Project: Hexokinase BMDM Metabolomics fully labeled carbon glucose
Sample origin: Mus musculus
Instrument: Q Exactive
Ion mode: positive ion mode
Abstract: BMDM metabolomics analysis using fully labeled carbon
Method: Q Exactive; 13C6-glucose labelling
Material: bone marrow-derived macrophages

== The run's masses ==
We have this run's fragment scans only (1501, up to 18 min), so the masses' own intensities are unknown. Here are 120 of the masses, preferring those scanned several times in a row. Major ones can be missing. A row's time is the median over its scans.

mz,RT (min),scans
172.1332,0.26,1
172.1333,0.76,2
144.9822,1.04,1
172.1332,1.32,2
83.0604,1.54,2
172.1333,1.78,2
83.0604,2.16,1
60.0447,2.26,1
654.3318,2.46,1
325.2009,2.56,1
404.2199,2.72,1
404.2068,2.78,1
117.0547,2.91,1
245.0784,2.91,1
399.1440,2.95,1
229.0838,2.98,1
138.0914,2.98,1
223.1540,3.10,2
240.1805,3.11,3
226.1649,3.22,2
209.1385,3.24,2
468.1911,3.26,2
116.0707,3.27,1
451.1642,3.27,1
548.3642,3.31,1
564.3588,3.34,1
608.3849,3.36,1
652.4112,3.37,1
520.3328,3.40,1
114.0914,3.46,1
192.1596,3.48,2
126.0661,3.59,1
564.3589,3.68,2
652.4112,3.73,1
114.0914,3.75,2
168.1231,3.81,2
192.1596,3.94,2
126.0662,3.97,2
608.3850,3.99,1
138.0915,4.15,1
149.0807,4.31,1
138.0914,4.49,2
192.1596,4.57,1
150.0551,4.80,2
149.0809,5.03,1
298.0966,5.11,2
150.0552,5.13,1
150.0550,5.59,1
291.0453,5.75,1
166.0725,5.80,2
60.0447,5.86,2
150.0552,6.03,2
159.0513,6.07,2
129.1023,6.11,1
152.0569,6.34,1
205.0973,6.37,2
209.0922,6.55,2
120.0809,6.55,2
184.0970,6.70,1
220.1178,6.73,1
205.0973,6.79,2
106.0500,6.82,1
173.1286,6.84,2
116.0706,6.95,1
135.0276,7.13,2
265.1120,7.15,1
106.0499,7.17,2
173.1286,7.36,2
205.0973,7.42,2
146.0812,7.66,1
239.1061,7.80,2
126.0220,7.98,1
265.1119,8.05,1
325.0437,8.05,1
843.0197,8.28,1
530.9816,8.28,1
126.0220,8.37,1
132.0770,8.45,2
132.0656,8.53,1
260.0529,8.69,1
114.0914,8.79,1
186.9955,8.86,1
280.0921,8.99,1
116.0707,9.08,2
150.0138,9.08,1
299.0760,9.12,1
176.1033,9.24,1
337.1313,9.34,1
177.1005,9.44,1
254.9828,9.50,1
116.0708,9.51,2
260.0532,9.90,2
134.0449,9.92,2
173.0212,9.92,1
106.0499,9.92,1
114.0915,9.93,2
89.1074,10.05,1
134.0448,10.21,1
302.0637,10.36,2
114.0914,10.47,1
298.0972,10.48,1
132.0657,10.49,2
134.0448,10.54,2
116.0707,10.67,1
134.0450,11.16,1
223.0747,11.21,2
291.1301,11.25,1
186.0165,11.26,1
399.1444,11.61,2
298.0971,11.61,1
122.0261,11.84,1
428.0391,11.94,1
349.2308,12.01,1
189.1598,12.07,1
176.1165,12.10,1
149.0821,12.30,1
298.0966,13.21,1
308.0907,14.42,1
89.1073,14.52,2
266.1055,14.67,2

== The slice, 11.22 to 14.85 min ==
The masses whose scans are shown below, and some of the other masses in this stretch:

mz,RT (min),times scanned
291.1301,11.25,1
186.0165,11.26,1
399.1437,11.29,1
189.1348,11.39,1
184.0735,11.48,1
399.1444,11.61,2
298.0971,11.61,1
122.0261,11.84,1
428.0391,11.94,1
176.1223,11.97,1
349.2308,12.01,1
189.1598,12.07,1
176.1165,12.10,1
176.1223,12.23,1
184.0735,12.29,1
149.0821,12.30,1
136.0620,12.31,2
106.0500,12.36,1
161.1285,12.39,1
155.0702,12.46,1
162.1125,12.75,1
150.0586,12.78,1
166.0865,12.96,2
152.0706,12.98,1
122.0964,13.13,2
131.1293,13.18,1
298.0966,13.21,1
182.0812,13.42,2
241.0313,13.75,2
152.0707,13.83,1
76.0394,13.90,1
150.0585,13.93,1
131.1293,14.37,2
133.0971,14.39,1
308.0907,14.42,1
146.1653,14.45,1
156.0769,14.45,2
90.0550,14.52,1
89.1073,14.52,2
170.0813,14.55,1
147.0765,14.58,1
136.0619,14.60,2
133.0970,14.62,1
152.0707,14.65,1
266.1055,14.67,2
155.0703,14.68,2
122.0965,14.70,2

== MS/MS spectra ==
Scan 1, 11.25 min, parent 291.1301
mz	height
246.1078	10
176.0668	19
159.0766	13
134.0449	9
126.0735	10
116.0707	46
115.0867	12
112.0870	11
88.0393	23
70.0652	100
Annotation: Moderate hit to Argininosuccinic acid, N=C(NCCCC(N)C(=O)O)NC(CC(=O)O)C(=O)O; C10H18N4O6 as [M+H]+. The formula is firmer than the structure.
Peak formulas, by exact mass:
70.0652 = C4H8N+
88.0393 = C3H6NO2+
112.0870 = C5H10N3+
115.0867 = C5H11N2O+
116.0707 = C5H10NO2+
134.0449 = C4H8NO4+
159.0766 = C6H11N2O3+
176.0668 = C5H10N3O4+
246.1078 = C9H16N3O5+ (loss of CH3NO)

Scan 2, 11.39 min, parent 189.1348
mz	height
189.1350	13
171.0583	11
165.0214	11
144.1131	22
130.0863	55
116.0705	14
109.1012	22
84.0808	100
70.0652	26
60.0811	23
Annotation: The ion is C7H17N4O2+.
Peak formulas, by exact mass:
60.0811 = C3H10N+
70.0652 = C4H8N+
84.0808 = C5H10N+
116.0705 = C5H10NO2+ (loss of C2H7N3)
130.0863 = C6H12NO2+ (loss of CH5N3)
144.1131 = C6H14N3O+ (loss of CH3NO)
189.1350 = precursor

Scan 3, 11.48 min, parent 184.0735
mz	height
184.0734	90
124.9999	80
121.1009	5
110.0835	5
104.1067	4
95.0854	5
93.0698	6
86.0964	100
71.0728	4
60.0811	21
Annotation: The ion is C5H15NO4P+. Likely class: Organonitrogen compounds.
Peak formulas, by exact mass:
60.0811 = C3H10N+
86.0964 = C5H12N+ (loss of H3PO4)
104.1067 = C5H14NO+ (loss of HPO3)
124.9999 = C2H6O4P+ (loss of C3H9N)
184.0734 = precursor

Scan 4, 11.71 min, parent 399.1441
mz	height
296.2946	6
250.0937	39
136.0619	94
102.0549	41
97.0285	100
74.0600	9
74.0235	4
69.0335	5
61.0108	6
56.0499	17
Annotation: Level 2: S-adenosyl-L-methionine | C15H22N6O5S | [M+H]+ | C[S+](CCC(N)C(=O)[O-])CC1OC(n2cnc3c(N)ncnc32)C(O)C1O.
Peak formulas, by exact mass:
56.0499 = C3H6N+
61.0108 = C2H5S+
69.0335 = C4H5O+
74.0235 = C2H4NO2+
74.0600 = C3H8NO+
97.0285 = C5H5O2+
102.0549 = C4H8NO2+
136.0619 = C5H6N5+ protonated adenine
250.0937 = C10H12N5O3+ from *CC1OC(n2cnc3c(N)ncnc32)C(O)C1O

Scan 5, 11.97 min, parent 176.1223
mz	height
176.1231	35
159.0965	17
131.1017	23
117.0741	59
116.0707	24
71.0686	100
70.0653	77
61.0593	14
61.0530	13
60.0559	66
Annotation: The ion is C6H15N4O2+. What was isolated is the M+1 isotope of that ion.

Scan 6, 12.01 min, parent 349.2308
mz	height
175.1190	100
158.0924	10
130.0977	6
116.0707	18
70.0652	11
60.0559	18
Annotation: The ion is C12H29N8O4+.
Peak formulas, by exact mass:
70.0652 = C4H8N+
116.0707 = C5H10NO2+
130.0977 = C5H12N3O+
158.0924 = C6H12N3O2+
175.1190 = C6H15N4O2+

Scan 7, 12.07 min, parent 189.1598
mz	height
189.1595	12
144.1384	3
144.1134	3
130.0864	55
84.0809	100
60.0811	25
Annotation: The ion is C9H21N2O2+. Likely class: Carboxylic acids and derivatives.
Peak formulas, by exact mass:
60.0811 = C3H10N+
84.0809 = C5H10N+
130.0864 = C6H12NO2+ (loss of C3H9N)
189.1595 = precursor

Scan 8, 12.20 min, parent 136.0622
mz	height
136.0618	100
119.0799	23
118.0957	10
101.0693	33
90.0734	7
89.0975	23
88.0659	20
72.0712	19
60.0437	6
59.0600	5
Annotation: Ion formula probably C5H6N5+.

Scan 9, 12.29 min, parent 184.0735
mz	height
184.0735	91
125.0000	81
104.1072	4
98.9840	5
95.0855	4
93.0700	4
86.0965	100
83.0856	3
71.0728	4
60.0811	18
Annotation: The ion is C5H15NO4P+.
Peak formulas, by exact mass:
60.0811 = C3H10N+
86.0965 = C5H12N+ (loss of H3PO4)
98.9840 = H4O4P+ (loss of C5H11N)
125.0000 = C2H6O4P+ (loss of C3H9N)
184.0735 = precursor

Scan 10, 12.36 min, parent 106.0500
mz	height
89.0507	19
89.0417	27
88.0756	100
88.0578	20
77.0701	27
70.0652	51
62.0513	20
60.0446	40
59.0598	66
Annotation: The ion is C3H8NO3+. Some main peaks are unassigned, so the spectrum may be mixed.

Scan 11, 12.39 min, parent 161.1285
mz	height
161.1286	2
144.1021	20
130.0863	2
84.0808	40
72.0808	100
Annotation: The ion is C7H17N2O2+. Likely class: Carboxylic acids and derivatives.
Peak formulas, by exact mass:
72.0808 = C4H10N+ (loss of C3H7NO2)
84.0808 = C5H10N+ (loss of C2H7NO2)
144.1021 = C7H14NO2+ (loss of NH3)
161.1286 = precursor

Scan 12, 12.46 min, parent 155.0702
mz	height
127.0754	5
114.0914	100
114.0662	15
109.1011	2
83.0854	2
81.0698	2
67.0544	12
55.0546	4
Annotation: Ion formula probably C8H11O3+. The call may need more than this one scan. Some main peaks are unassigned, so the spectrum may be mixed.

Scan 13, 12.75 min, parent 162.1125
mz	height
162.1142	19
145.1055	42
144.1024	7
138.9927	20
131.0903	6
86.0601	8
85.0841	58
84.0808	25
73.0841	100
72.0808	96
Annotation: The ion is C7H16NO3+. Some main peaks are unassigned, so the spectrum may be mixed.

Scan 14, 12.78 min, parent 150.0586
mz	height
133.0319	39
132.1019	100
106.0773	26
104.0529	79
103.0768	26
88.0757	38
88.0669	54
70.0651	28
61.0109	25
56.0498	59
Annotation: The ion is C5H12NO2S+.

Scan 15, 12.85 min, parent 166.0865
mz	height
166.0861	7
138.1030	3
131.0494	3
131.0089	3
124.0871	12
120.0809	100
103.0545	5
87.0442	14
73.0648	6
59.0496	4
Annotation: Likely Phenylalanine, NC(Cc1ccccc1)C(=O)O or a close isomer (C9H11NO2, [M+H]+).
Chance of each structure for C9H11NO2 [M+H]+:
Phenylalanine, NC(Cc1ccccc1)C(=O)O (0.46)
something else (0.54)
Peak formulas, by exact mass:
59.0496 = C3H7O+
73.0648 = C4H9O+ (loss of C5H3NO)
87.0442 = C4H7O2+ (loss of C5H5N)
103.0545 = C8H7+ (loss of CH5NO2)
120.0809 = C8H10N+ (loss of CH2O2)
166.0861 = precursor

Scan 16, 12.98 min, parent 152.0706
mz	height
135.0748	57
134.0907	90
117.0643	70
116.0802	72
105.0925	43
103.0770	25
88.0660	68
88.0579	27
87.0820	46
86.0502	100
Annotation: Ion formula probably C8H10NO2+. Some main peaks are unassigned, so the spectrum may be mixed.

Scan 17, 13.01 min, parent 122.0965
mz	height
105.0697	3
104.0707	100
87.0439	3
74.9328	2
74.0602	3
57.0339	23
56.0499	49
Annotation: The ion is C8H12N+.

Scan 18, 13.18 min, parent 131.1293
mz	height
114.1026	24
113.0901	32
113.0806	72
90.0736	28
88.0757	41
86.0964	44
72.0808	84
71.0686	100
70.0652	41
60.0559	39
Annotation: The ion is C5H15N4+.

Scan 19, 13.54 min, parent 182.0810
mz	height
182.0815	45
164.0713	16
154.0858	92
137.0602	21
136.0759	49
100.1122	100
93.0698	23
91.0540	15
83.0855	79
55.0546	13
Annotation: The ion is C9H12NO3+.
Chance of each structure for C9H11NO3 [M+H]+:
Tyrosine, NC(Cc1ccc(O)cc1)C(=O)O (0.16)
CC12C(=O)N=C(O)C1C1CCC2O1 (0.05)
something else (0.79)
Peak formulas, by exact mass:
55.0546 = C4H7+
83.0855 = C6H11+ (loss of C3HNO3)
91.0540 = C7H7+ (loss of C2H5NO3)
93.0698 = C7H9+ (loss of C2H3NO3)
136.0759 = C8H10NO+ (loss of CH2O2)
137.0602 = C8H9O2+ (loss of CH3NO)
154.0858 = C8H12NO2+ (loss of CO)
164.0713 = C9H10NO2+ (loss of H2O)
182.0815 = precursor

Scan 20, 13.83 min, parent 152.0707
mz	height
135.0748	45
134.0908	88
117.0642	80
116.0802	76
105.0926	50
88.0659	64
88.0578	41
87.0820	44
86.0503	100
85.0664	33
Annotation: Ion formula probably C8H10NO2+. Some main peaks are unassigned, so the spectrum may be mixed.

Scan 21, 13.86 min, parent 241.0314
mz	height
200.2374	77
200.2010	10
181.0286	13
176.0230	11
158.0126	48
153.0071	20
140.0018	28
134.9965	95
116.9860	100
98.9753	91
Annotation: The ion is C6H13N2O4S2+. Some main peaks are unassigned, so the spectrum may be mixed.

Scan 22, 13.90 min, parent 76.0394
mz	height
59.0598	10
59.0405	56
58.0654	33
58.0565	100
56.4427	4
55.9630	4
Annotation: The ion is C2H6NO2+. Some main peaks are unassigned, so the spectrum may be mixed.

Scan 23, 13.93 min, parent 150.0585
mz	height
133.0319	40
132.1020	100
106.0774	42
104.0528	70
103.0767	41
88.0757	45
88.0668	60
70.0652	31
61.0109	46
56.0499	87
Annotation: The ion is C5H12NO2S+.

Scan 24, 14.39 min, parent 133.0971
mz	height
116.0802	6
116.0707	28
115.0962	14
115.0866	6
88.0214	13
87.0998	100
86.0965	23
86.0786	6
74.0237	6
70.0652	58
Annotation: The ion is C5H13N2O2+.

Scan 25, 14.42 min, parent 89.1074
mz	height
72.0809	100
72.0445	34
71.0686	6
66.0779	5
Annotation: Tentatively Putrescine, NCCCCN (C4H12N2, [M+H]+). The call may need more than this one scan.
Chance of each structure for C4H12N2 [M+H]+:
Putrescine, NCCCCN (0.64)
something else (0.36)
Peak formulas, by exact mass:
72.0809 = C4H10N+ (loss of NH3)

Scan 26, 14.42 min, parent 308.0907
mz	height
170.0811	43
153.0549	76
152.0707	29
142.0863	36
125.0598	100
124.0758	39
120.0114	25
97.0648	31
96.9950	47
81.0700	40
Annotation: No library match. Formula candidates: C10H18N3O6S+, score 0.10. By mass alone: 170.0811 C8H12NO3+, 153.0549 C8H9O3+, 152.0707 C8H10NO2+, 142.0863 C7H12NO2+, 125.0598 C7H9O2+, 124.0758 C7H10NO+, 97.0648 C6H9O+, 81.0700 C6H9+.

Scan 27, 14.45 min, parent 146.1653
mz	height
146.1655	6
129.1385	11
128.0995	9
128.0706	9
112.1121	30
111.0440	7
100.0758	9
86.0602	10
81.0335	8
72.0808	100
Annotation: Likely spermidine, NCCCCNCCCN or a close isomer (C7H19N3, [M+H]+).
Chance of each structure for C7H19N3 [M+H]+:
spermidine, NCCCCNCCCN (0.45)
something else (0.55)
Peak formulas, by exact mass:
72.0808 = C4H10N+ (loss of C3H10N2)
129.1385 = C7H17N2+ (loss of NH3)
146.1655 = precursor

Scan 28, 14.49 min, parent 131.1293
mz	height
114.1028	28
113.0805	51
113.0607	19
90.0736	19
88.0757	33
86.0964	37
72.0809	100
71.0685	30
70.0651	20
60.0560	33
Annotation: Likely Agmatine, N=C(N)NCCCCN (C5H14N4, [M+H]+).

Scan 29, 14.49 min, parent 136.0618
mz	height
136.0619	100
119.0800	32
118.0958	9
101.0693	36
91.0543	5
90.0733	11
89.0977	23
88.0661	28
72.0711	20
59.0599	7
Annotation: Ion formula probably C5H6N5+.

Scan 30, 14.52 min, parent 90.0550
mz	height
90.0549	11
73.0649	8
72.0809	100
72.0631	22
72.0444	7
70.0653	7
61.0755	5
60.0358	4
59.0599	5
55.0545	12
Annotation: The ion is C3H8NO2+. Some main peaks are unassigned, so the spectrum may be mixed.

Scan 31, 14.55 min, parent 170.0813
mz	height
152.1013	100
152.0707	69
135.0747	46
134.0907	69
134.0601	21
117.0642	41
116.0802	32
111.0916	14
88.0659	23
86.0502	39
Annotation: Likely formula C8H11NO3 ([M+H]+, ion C8H12NO3+). Some main peaks are unassigned, so the spectrum may be mixed.

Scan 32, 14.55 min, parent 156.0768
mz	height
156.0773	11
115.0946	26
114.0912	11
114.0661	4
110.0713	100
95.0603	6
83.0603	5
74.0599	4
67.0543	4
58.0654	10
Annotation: Likely histidine, NC(Cc1c[nH]cn1)C(=O)O (C6H9N3O2, [M+H]+).
Chance of each structure for C6H9N3O2 [M+H]+:
histidine, NC(Cc1c[nH]cn1)C(=O)O (0.89)
something else (0.11)
Peak formulas, by exact mass:
58.0654 = C3H8N+ (loss of C3H2N2O2)
67.0543 = C5H7+ (loss of CH3N3O2)
74.0599 = C3H8NO+ (loss of C3H2N2O)
83.0603 = C4H7N2+ from *Cc1c[nH]cn1
95.0603 = C5H7N2+ (loss of CH3NO2)
110.0713 = C5H8N3+ histidine immonium
114.0661 = C4H8N3O+ (loss of C2H2O)
156.0773 = precursor

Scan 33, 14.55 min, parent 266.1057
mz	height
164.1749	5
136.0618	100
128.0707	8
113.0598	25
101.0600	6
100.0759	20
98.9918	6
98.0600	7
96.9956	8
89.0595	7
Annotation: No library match. No formula scored well. By mass alone: 136.0618 C5H6N5+, 128.0707 C6H10NO2+, 113.0598 C6H9O2+, 101.0600 C5H9O2+, 100.0759 C5H10NO+, 98.0600 C5H8NO+, 89.0595 C4H9O2+. Often a marker: 136.0618 (protonated adenine); isomers are possible.

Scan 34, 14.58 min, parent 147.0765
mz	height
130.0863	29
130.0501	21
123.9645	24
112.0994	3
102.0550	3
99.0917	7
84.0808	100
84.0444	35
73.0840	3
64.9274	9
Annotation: The ion is C5H11N2O3+.

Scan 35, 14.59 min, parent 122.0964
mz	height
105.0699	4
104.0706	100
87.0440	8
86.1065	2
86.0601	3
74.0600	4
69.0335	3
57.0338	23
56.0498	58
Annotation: The ion is C8H12N+.

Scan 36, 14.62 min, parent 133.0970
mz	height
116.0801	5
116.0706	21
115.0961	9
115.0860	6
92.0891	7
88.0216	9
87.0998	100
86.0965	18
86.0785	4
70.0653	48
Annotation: The ion is C5H13N2O2+.

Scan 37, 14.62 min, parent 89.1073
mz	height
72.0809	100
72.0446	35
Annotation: [M+H]+ of C4H12N2; a weak lead is Putrescine, NCCCCN or something close to it.
Chance of each structure for C4H12N2 [M+H]+:
Putrescine, NCCCCN (0.46)
something else (0.54)
Peak formulas, by exact mass:
72.0809 = C4H10N+ (loss of NH3)

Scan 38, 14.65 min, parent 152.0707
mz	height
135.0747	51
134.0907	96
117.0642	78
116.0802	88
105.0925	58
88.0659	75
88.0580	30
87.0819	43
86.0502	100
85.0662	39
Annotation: Ion formula probably C8H10NO2+. Some main peaks are unassigned, so the spectrum may be mixed.

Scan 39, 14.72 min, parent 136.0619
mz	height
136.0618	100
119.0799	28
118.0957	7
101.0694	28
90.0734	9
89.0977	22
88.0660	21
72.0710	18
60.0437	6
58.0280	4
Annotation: Ion formula probably C5H6N5+.

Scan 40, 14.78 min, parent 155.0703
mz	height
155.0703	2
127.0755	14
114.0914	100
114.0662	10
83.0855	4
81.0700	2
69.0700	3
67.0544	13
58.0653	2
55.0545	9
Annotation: Ion formula probably C8H11O3+. The call may need more than this one scan. Some main peaks are unassigned, so the spectrum may be mixed.

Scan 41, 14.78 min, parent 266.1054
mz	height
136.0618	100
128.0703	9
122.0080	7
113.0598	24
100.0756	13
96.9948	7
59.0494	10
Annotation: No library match. No formula scored well. By mass alone: 136.0618 C5H6N5+, 128.0703 C6H10NO2+, 113.0598 C6H9O2+, 100.0756 C5H10NO+, 59.0494 C3H7O+. Often a marker: 136.0618 (protonated adenine); isomers are possible.

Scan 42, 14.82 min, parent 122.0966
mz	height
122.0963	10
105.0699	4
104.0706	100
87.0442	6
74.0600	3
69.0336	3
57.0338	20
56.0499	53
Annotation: The ion is C8H12N+.

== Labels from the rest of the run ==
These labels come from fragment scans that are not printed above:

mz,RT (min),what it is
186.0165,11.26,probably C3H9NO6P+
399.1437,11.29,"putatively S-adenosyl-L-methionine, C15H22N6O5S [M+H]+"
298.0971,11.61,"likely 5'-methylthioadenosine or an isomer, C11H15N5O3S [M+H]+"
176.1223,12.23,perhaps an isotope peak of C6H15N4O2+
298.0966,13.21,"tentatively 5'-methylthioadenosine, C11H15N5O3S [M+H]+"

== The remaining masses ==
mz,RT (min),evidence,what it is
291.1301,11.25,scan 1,"tentatively Argininosuccinic acid or an isomer, C10H18N4O6 [M+H]+"
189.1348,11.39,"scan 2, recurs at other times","C7H17N4O2+ (perhaps background, or a peak's tail)"
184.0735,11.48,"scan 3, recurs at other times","C5H15NO4P+ (perhaps background, or a peak's tail)"
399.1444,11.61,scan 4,"putatively S-adenosyl-L-methionine, C15H22N6O5S [M+H]+"
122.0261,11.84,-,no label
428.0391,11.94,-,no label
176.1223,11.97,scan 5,perhaps an isotope peak of C6H15N4O2+
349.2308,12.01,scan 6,C12H29N8O4+
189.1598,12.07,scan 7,C9H21N2O2+
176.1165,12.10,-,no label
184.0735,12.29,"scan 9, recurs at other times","C5H15NO4P+ (perhaps background, or a peak's tail)"
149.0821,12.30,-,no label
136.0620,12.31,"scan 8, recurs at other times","tentatively C5H6N5+ (perhaps background, or a peak's tail)"
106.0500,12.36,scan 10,probably C3H8NO3+ (the spectrum may be mixed)
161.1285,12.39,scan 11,C7H17N2O2+
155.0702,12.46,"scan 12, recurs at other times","tentatively C8H11O3+ (the spectrum may be mixed) (perhaps background, or a peak's tail)"
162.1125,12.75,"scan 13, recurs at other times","probably C7H16NO3+ (the spectrum may be mixed) (perhaps background, or a peak's tail)"
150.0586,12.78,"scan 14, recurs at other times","probably C5H12NO2S+ (perhaps background, or a peak's tail)"
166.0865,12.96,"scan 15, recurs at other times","likely Phenylalanine or an isomer, C9H11NO2 [M+H]+ (perhaps background, or a peak's tail)"
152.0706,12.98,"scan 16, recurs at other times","tentatively C8H10NO2+ (the spectrum may be mixed) (perhaps background, or a peak's tail)"
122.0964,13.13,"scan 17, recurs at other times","probably C8H12N+ (perhaps background, or a peak's tail)"
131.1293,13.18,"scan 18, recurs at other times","probably C5H15N4+ (perhaps background, or a peak's tail)"
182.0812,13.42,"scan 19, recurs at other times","C9H12NO3+ (perhaps background, or a peak's tail)"
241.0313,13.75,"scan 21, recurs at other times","probably C6H13N2O4S2+ (the spectrum may be mixed) (perhaps background, or a peak's tail)"
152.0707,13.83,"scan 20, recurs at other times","tentatively C8H10NO2+ (the spectrum may be mixed) (perhaps background, or a peak's tail)"
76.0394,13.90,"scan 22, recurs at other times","probably C2H6NO2+ (the spectrum may be mixed) (perhaps background, or a peak's tail)"
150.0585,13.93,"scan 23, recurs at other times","probably C5H12NO2S+ (perhaps background, or a peak's tail)"
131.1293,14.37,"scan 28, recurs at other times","likely Agmatine, C5H14N4 [M+H]+ (perhaps background, or a peak's tail)"
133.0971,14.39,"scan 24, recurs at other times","probably C5H13N2O2+ (perhaps background, or a peak's tail)"
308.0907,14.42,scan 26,no label
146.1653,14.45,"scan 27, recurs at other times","likely spermidine or an isomer, C7H19N3 [M+H]+ (perhaps background, or a peak's tail)"
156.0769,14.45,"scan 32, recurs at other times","likely histidine, C6H9N3O2 [M+H]+ (perhaps background, or a peak's tail)"
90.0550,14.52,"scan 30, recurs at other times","probably C3H8NO2+ (the spectrum may be mixed) (perhaps background, or a peak's tail)"
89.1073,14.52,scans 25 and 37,"tentatively Putrescine, C4H12N2 [M+H]+"
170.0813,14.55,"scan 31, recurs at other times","probably C8H11NO3 [M+H]+ (the spectrum may be mixed) (perhaps background, or a peak's tail)"
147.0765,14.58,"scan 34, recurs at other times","probably C5H11N2O3+ (perhaps background, or a peak's tail)"
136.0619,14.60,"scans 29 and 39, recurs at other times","tentatively C5H6N5+ (perhaps background, or a peak's tail)"
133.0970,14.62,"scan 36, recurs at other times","probably C5H13N2O2+ (perhaps background, or a peak's tail)"
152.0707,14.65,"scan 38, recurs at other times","tentatively C8H10NO2+ (the spectrum may be mixed) (perhaps background, or a peak's tail)"
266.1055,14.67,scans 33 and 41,no label
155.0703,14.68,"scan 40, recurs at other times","tentatively C8H11O3+ (the spectrum may be mixed) (perhaps background, or a peak's tail)"
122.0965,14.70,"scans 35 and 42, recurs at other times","probably C8H12N+ (perhaps background, or a peak's tail)"